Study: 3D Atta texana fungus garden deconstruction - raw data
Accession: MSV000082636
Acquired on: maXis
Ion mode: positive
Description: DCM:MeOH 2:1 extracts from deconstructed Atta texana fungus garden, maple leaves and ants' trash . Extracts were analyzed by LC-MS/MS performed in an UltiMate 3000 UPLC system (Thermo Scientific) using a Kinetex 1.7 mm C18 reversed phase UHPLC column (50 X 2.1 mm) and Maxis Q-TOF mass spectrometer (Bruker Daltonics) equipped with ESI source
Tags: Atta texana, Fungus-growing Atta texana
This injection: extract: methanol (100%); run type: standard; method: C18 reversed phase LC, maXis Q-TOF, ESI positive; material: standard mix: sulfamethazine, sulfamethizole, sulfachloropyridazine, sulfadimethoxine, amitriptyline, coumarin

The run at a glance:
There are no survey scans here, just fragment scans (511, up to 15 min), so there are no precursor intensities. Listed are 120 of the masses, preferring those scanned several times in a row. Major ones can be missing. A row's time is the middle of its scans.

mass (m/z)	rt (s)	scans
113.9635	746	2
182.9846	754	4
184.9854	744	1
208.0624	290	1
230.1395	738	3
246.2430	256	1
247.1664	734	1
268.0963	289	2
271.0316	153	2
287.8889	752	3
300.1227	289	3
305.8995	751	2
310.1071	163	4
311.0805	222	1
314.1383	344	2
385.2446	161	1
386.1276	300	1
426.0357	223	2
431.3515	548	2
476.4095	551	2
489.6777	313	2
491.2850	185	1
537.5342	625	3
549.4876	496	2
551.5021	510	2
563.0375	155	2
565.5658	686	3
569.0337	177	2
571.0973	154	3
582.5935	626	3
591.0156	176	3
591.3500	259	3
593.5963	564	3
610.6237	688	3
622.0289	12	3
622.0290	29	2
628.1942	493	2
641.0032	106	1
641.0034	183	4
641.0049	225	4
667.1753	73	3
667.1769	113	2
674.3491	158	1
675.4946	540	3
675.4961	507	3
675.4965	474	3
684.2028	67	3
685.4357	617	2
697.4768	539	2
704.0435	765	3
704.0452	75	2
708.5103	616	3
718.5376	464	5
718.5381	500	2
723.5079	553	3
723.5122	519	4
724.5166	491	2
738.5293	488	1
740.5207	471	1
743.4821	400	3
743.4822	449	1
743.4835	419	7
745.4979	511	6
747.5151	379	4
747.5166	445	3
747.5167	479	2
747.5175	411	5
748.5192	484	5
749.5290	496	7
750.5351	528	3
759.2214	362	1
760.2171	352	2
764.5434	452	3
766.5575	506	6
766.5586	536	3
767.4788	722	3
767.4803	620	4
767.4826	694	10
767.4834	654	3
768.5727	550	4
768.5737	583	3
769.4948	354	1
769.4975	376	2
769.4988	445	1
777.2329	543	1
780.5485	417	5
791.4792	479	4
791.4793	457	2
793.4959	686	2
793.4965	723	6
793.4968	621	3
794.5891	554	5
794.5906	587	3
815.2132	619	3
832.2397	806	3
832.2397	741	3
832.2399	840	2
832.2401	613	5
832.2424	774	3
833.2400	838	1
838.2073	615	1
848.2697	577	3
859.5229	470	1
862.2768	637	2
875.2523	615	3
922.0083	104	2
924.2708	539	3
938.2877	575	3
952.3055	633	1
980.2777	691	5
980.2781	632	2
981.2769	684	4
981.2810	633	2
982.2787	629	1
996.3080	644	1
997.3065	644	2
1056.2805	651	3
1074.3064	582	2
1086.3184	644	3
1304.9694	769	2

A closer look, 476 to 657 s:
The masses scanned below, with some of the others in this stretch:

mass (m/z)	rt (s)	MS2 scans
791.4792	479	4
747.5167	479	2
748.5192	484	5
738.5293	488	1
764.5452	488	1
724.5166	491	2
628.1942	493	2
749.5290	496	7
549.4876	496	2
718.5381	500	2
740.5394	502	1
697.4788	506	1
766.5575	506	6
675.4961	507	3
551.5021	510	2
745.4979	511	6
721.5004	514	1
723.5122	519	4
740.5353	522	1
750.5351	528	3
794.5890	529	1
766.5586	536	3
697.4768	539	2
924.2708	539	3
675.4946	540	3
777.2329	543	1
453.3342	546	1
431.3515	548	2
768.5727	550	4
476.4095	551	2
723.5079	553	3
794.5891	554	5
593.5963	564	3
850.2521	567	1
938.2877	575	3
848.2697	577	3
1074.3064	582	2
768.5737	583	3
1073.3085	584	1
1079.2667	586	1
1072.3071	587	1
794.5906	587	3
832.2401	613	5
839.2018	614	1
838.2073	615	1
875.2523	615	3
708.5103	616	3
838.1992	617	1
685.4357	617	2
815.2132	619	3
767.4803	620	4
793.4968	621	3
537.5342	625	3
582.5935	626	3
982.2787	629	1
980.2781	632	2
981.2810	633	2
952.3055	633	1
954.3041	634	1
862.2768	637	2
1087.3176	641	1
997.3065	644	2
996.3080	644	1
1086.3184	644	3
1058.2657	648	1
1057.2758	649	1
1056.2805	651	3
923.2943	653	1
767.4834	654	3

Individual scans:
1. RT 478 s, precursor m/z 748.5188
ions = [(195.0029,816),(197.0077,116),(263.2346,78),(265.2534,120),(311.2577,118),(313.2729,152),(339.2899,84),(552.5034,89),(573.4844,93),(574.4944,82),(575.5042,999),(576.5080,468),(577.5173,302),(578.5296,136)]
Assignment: Best ion formula, uncertain: C40H76O10P+.

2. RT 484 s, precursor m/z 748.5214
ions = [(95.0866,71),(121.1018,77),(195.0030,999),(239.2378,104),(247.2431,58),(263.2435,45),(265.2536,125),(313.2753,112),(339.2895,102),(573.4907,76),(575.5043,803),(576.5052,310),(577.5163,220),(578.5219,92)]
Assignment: Best ion formula, uncertain: C40H76O10P+. What was isolated is the M+1 isotope of that ion.

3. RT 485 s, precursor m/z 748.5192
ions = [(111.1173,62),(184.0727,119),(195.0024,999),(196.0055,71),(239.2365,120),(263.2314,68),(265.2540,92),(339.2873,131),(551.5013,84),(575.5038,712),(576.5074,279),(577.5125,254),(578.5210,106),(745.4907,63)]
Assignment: Best ion formula, uncertain: C40H76O10P+. What was isolated is the M+1 isotope of that ion.

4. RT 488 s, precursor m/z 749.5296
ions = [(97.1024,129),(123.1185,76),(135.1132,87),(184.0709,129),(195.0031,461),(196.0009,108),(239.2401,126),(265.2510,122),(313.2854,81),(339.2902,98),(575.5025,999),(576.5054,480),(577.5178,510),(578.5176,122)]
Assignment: C40H78O10P+; most likely C40H77O10P as [M+H]+. No structure assigned. Class: Glycerophospholipids. This scan alone may not settle the call.
Fragment ions:
577.5178 = C37H69O4+
575.5025 = C37H67O4+
339.2902 = C21H39O3+
265.2510 = C18H33O+

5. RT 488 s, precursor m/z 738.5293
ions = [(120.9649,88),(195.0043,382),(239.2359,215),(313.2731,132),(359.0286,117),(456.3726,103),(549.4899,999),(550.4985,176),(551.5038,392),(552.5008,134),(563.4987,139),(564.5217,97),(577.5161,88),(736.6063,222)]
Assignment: Lipid: PG 32:1 (C38H73O10P, [M+NH4]+). Only the total of carbons and double bonds is known.
Fragment ions:
577.5161 = C37H69O4+
552.5008 = C34H66NO4+
551.5038 = C35H67O4+
549.4899 = C35H65O4+
313.2731 = C19H37O3+
239.2359 = C16H31O+
195.0043 = C5H8O6P+

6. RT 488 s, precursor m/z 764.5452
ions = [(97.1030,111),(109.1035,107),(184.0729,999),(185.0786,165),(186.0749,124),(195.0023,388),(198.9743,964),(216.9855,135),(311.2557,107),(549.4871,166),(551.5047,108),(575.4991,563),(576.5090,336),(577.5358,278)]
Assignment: Formula only (level 4): ion C40H79NO10P+; adduct uncertain.
Fragment ions:
576.5090 = C33H71NO4P+
551.5047 = C35H67O4+
549.4871 = C35H65O4+
184.0729 = C5H15NO4P+

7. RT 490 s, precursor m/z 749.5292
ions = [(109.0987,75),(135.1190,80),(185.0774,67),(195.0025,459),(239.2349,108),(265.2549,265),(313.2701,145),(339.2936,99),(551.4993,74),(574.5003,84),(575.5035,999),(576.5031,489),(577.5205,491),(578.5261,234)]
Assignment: C40H78O10P+; most likely C40H77O10P as [M+H]+. No structure assigned. Class: Glycerophospholipids. This scan alone may not settle the call.
Fragment ions:
577.5205 = C37H69O4+
575.5035 = C37H67O4+

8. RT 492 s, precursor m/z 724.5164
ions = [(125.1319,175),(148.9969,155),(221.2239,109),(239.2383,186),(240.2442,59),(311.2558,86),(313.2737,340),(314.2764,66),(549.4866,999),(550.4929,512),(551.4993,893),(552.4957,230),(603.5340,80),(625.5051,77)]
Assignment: Low-mass fragments fit 125.1319 C9H17+. No confident formula. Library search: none.

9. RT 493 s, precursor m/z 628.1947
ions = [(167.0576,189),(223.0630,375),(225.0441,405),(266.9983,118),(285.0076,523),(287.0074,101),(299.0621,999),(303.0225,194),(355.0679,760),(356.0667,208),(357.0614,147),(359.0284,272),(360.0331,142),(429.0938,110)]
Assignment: Reads as siloxane background ion.

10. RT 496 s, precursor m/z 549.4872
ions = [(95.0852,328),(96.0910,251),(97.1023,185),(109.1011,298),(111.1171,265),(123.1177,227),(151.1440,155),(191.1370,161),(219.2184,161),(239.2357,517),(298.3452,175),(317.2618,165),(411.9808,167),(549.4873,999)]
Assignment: Best ion formula, uncertain: C35H65O4+.

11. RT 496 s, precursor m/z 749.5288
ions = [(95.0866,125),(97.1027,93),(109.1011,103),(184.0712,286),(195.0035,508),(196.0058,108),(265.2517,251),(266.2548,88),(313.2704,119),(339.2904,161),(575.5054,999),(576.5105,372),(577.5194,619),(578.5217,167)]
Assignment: Low-mass fragments fit 109.1011 C8H13+. No confident formula. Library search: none.

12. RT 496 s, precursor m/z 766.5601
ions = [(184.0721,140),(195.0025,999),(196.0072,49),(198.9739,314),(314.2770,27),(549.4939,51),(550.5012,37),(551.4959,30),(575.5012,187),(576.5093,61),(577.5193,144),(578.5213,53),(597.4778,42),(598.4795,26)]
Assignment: Best ion formula, uncertain: C40H81NO10P+.

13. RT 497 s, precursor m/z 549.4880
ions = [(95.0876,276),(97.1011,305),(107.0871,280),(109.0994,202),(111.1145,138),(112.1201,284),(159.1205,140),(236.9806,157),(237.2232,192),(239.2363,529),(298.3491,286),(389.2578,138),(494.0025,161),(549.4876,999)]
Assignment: Best ion formula, uncertain: C35H65O4+. Much of the strong signal is not assigned to this ion.

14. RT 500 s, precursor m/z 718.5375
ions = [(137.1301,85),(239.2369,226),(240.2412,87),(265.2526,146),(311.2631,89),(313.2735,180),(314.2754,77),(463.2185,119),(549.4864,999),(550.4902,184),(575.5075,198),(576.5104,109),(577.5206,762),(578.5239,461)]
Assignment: Lipid: PE 34:1 (C39H76NO8P, [M+H]+). Sum composition; the individual chains are not resolved.
Fragment ions:
578.5239 = C33H73NO4P+
577.5206 = C37H69O4+
576.5104 = C33H71NO4P+
549.4864 = C35H65O4+
313.2735 = C19H37O3+
265.2526 = C18H33O+
239.2369 = C16H31O+

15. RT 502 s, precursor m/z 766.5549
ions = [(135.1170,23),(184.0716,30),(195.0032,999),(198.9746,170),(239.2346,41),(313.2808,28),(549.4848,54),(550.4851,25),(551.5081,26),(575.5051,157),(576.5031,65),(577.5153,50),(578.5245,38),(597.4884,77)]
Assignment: Best ion formula, uncertain: C40H81NO10P+. Much of the strong signal is not assigned to this ion.

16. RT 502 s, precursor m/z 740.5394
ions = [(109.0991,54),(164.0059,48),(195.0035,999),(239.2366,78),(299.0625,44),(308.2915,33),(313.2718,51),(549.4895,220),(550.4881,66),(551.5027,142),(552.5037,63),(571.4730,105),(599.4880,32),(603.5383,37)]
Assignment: Best ion formula, uncertain: C38H79NO10P+. This scan alone may not settle the call.

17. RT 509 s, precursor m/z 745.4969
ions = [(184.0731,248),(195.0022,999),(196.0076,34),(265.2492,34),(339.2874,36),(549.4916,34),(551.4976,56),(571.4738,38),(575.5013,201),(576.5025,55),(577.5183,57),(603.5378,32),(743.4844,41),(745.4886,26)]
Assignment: Tentative: PG 32:0 (C38H75O10P, [M+Na]+). (phosphatidylglycerol (or its isomer BMP)).
Fragment ions:
551.4976 = C33H68NaO4+
195.0022 = C3H9NaO6P+

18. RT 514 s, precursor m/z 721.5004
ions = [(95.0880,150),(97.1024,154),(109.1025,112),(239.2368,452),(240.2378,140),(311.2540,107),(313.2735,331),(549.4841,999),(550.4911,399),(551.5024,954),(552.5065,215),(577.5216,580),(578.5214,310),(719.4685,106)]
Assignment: No confident formula. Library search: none.

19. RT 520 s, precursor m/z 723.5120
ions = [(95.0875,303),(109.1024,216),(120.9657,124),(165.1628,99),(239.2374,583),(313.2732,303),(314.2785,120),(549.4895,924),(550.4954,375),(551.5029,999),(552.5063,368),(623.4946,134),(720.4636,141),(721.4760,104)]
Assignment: Low-mass fragments fit 165.1628 C12H21+. No confident formula. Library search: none.

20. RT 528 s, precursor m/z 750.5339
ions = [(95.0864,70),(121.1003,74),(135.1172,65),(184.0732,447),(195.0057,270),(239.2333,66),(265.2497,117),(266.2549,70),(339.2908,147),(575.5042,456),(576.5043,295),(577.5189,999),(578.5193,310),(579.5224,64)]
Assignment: Low-mass fragments fit 135.1172 C10H15+, 121.1003 C9H13+. No confident formula. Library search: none.

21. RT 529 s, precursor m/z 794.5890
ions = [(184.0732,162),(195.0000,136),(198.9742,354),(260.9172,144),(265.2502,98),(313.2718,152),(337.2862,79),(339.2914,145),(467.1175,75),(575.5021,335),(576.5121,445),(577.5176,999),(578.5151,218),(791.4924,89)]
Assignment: Best ion formula, uncertain: C42H85NO10P+.
Fragment ions:
578.5151 = C36H68NO4+
577.5176 = C37H69O4+
576.5121 = C33H71NO4P+
339.2914 = C24H37N+•
337.2862 = C18H42O3P+
313.2718 = C19H37O3+
184.0732 = C5H15NO4P+

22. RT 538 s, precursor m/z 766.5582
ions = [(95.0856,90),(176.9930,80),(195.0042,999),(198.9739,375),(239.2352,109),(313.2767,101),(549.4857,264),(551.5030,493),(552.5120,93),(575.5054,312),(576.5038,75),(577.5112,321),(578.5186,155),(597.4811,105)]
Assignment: Best ion formula, uncertain: C40H81NO10P+.
Fragment ions:
575.5054 = C37H67O4+
552.5120 = C38H66NO+
551.5030 = C35H67O4+
549.4857 = C35H65O4+
313.2767 = C22H35N+•
195.0042 = C5H8O6P+
95.0856 = C7H11+

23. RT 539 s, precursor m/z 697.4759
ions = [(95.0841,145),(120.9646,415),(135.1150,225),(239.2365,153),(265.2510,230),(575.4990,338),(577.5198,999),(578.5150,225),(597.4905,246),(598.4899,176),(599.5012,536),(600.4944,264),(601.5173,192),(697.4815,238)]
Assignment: Best ion formula, uncertain: C37H71NaO8P+.

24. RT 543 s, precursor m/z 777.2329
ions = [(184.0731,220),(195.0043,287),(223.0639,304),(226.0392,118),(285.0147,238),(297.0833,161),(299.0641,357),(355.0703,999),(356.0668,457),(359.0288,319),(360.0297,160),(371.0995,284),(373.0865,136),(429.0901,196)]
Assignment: Reads as siloxane background ion.

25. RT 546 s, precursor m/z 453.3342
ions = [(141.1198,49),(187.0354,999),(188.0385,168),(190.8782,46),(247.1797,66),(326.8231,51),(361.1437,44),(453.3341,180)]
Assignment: Best ion formula, uncertain: C28H46NaO3+. Another ion of the same compound would help confirm this.

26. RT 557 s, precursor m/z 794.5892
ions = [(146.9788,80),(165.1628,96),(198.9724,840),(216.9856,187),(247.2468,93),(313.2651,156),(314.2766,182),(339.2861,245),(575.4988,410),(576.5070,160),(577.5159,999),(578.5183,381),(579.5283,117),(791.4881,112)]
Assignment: Best ion formula, uncertain: C42H85NO10P+.

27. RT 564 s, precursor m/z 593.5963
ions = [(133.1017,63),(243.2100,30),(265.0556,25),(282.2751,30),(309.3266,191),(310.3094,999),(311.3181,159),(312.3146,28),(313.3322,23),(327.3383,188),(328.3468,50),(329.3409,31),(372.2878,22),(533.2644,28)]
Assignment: Likely CCCCCCCCCCCCCCCCCC(=O)NCCNC(=O)CCCCCCCCCCCCCCCCC or a close isomer (C38H76N2O2, [M+H]+). Class: Fatty Acyls.
Fragment ions:
327.3383 = C20H43N2O+
310.3094 = C20H40NO+
309.3266 = C20H41N2+
133.1017 = C10H13+

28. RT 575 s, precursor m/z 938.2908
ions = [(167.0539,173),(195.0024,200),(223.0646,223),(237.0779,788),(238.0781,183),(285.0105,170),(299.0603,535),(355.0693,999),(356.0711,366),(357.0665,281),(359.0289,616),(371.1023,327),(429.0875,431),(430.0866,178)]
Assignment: Reads as siloxane background ion.

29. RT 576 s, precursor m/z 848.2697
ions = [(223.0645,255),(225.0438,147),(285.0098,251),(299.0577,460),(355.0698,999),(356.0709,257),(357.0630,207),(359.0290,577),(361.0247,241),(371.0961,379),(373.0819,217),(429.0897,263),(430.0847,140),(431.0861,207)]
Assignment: Reads as siloxane background ion.

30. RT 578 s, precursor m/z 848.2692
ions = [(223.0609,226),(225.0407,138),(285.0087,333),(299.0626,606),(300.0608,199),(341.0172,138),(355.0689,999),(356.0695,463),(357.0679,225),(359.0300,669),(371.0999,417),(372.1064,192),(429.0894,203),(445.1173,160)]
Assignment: Reads as siloxane background ion.

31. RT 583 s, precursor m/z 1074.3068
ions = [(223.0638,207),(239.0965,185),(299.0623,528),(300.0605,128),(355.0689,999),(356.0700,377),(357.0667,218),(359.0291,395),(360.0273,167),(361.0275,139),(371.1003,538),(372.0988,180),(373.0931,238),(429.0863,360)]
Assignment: Reads as siloxane background ion.

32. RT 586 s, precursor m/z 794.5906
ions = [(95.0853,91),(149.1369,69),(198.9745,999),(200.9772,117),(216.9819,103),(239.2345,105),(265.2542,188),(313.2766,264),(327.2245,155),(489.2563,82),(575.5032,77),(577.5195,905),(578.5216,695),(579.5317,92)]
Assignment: Best ion formula, uncertain: C42H85NO10P+.

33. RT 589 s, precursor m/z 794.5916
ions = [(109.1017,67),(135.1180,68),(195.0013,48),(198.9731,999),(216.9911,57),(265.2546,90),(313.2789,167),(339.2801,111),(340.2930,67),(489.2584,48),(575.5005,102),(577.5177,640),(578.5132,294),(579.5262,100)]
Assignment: Best ion formula, uncertain: C42H85NO10P+. This scan alone may not settle the call.

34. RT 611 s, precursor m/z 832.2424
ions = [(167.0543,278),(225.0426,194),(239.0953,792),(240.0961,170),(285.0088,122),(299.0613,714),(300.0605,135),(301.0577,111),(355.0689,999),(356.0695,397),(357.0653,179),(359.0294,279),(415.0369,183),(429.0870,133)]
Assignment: Reads as siloxane background ion.

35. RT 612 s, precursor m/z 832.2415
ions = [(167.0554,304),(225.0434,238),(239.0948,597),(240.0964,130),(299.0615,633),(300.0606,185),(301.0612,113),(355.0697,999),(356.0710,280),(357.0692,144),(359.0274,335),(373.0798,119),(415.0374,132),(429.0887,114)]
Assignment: Reads as siloxane background ion.

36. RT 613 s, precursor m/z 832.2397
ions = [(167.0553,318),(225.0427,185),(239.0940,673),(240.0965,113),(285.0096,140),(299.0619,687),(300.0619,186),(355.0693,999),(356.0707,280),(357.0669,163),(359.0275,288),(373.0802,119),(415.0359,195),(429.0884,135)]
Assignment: Reads as siloxane background ion.

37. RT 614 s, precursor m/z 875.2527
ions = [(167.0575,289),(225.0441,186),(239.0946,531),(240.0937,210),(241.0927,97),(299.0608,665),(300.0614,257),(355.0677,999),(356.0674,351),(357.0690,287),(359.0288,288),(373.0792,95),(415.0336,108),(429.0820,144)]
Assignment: Reads as siloxane background ion.

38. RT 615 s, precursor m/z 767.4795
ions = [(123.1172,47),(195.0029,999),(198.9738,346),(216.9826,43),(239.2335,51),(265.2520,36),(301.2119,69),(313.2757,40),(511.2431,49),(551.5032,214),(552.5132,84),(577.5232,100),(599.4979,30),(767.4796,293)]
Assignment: C40H73NaO10P+; most likely C40H73O10P as [M+Na]+. No structure assigned. Class: Glycerophospholipids.
Fragment ions:
767.4796 = C40H73NaO10P+ (precursor)
511.2431 = C24H41NaO8P+
195.0029 = C3H9NaO6P+
123.1172 = C9H15+

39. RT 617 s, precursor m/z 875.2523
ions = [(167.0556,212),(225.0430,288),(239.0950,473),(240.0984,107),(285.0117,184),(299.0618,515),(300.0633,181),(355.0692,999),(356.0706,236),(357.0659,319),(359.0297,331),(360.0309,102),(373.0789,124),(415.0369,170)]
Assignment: Reads as siloxane background ion.

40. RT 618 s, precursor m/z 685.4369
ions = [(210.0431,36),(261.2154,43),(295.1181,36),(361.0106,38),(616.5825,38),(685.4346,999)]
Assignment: Composition C42H63NaO4P+; not identified further. Another ion of the same compound would help confirm this.

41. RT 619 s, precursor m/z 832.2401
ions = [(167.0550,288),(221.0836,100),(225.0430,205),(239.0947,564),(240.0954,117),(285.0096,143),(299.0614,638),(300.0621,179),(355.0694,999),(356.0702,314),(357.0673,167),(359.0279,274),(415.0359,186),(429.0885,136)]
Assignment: Reads as siloxane background ion.

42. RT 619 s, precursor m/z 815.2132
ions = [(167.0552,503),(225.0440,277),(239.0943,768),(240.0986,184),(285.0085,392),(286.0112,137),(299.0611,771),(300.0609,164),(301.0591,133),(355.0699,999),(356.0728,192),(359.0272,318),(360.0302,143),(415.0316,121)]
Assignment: Reads as siloxane background ion.

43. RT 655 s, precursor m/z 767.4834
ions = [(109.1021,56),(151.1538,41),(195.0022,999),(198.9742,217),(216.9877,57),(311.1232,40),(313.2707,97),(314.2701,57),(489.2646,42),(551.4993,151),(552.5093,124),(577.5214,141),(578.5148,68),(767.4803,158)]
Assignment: C40H73NaO10P+; most likely C40H73O10P as [M+Na]+. No structure assigned. Class: Glycerophospholipids.
Fragment ions:
767.4803 = C40H73NaO10P+ (precursor)
577.5214 = C37H69O4+
551.4993 = C33H68NaO4+
216.9877 = C5H7NaO6P+
195.0022 = C3H9NaO6P+

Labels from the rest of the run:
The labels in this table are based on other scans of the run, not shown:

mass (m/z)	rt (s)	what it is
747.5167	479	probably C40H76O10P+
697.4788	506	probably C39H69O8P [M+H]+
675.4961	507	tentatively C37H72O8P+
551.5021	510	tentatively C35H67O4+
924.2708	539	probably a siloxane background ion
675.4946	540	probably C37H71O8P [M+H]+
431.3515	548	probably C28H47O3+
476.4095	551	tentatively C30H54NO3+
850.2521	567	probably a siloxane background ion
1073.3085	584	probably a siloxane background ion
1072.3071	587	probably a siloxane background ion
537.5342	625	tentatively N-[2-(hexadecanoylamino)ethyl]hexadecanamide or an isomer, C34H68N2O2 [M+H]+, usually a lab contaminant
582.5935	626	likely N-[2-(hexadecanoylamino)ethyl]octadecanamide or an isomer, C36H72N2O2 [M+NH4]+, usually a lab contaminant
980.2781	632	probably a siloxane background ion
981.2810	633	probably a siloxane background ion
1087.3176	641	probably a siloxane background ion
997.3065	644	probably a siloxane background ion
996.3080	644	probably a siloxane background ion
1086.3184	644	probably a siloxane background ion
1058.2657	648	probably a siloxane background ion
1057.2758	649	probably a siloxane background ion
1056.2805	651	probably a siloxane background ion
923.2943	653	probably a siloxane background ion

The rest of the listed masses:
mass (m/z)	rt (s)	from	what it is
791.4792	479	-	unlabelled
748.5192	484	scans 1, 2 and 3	perhaps an isotope peak of C40H76O10P+
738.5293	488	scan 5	PG 32:1 or its isomer BMP, C38H73O10P [M+NH4]+
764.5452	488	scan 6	C40H79NO10P+
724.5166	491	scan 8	unlabelled
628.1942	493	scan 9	probably a siloxane background ion
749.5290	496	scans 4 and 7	probably C40H77O10P [M+H]+
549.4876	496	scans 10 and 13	tentatively C35H65O4+
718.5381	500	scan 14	PE 34:1, C39H76NO8P [M+H]+
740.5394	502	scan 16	tentatively C38H79NO10P+
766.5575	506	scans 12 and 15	tentatively C40H81NO10P+
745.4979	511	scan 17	tentatively PG 32:0 or an isomer, C38H75O10P [M+Na]+
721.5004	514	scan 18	unlabelled
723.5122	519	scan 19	unlabelled
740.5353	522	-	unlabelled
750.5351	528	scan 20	unlabelled
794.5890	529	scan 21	tentatively C42H85NO10P+
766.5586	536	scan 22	tentatively C40H81NO10P+
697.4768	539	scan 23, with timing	probably [M+Na]+ of the molecule that gives 675.4946 (C37H71O8P)
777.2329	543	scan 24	probably a siloxane background ion
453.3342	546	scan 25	tentatively C28H46NaO3+
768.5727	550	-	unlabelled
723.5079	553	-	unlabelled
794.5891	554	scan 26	tentatively C42H85NO10P+
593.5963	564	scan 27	likely CCCCCCCCCCCCCCCCCC(=O)NCCNC(=O)CCCCCCCCCCCCCCCCC or an isomer, C38H76N2O2 [M+H]+, usually a lab contaminant
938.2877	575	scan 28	probably a siloxane background ion
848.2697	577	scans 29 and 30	probably a siloxane background ion
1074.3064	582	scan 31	probably a siloxane background ion
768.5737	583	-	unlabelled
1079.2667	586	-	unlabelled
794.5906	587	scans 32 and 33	tentatively C42H85NO10P+
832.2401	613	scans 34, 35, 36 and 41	probably a siloxane background ion
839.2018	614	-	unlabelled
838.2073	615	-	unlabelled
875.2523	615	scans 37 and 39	probably a siloxane background ion
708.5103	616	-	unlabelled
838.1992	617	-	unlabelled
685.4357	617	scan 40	probably C42H63NaO4P+
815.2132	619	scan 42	probably a siloxane background ion
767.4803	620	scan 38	probably C40H73O10P [M+Na]+
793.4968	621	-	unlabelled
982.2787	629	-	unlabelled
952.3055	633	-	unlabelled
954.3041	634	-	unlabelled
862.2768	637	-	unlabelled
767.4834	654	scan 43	probably C40H73O10P [M+Na]+

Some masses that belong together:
- At 540 s, 2 masses probably come from one molecule, C37H71O8P: 675.4946 [M+H]+ and 697.4768 [M+Na]+.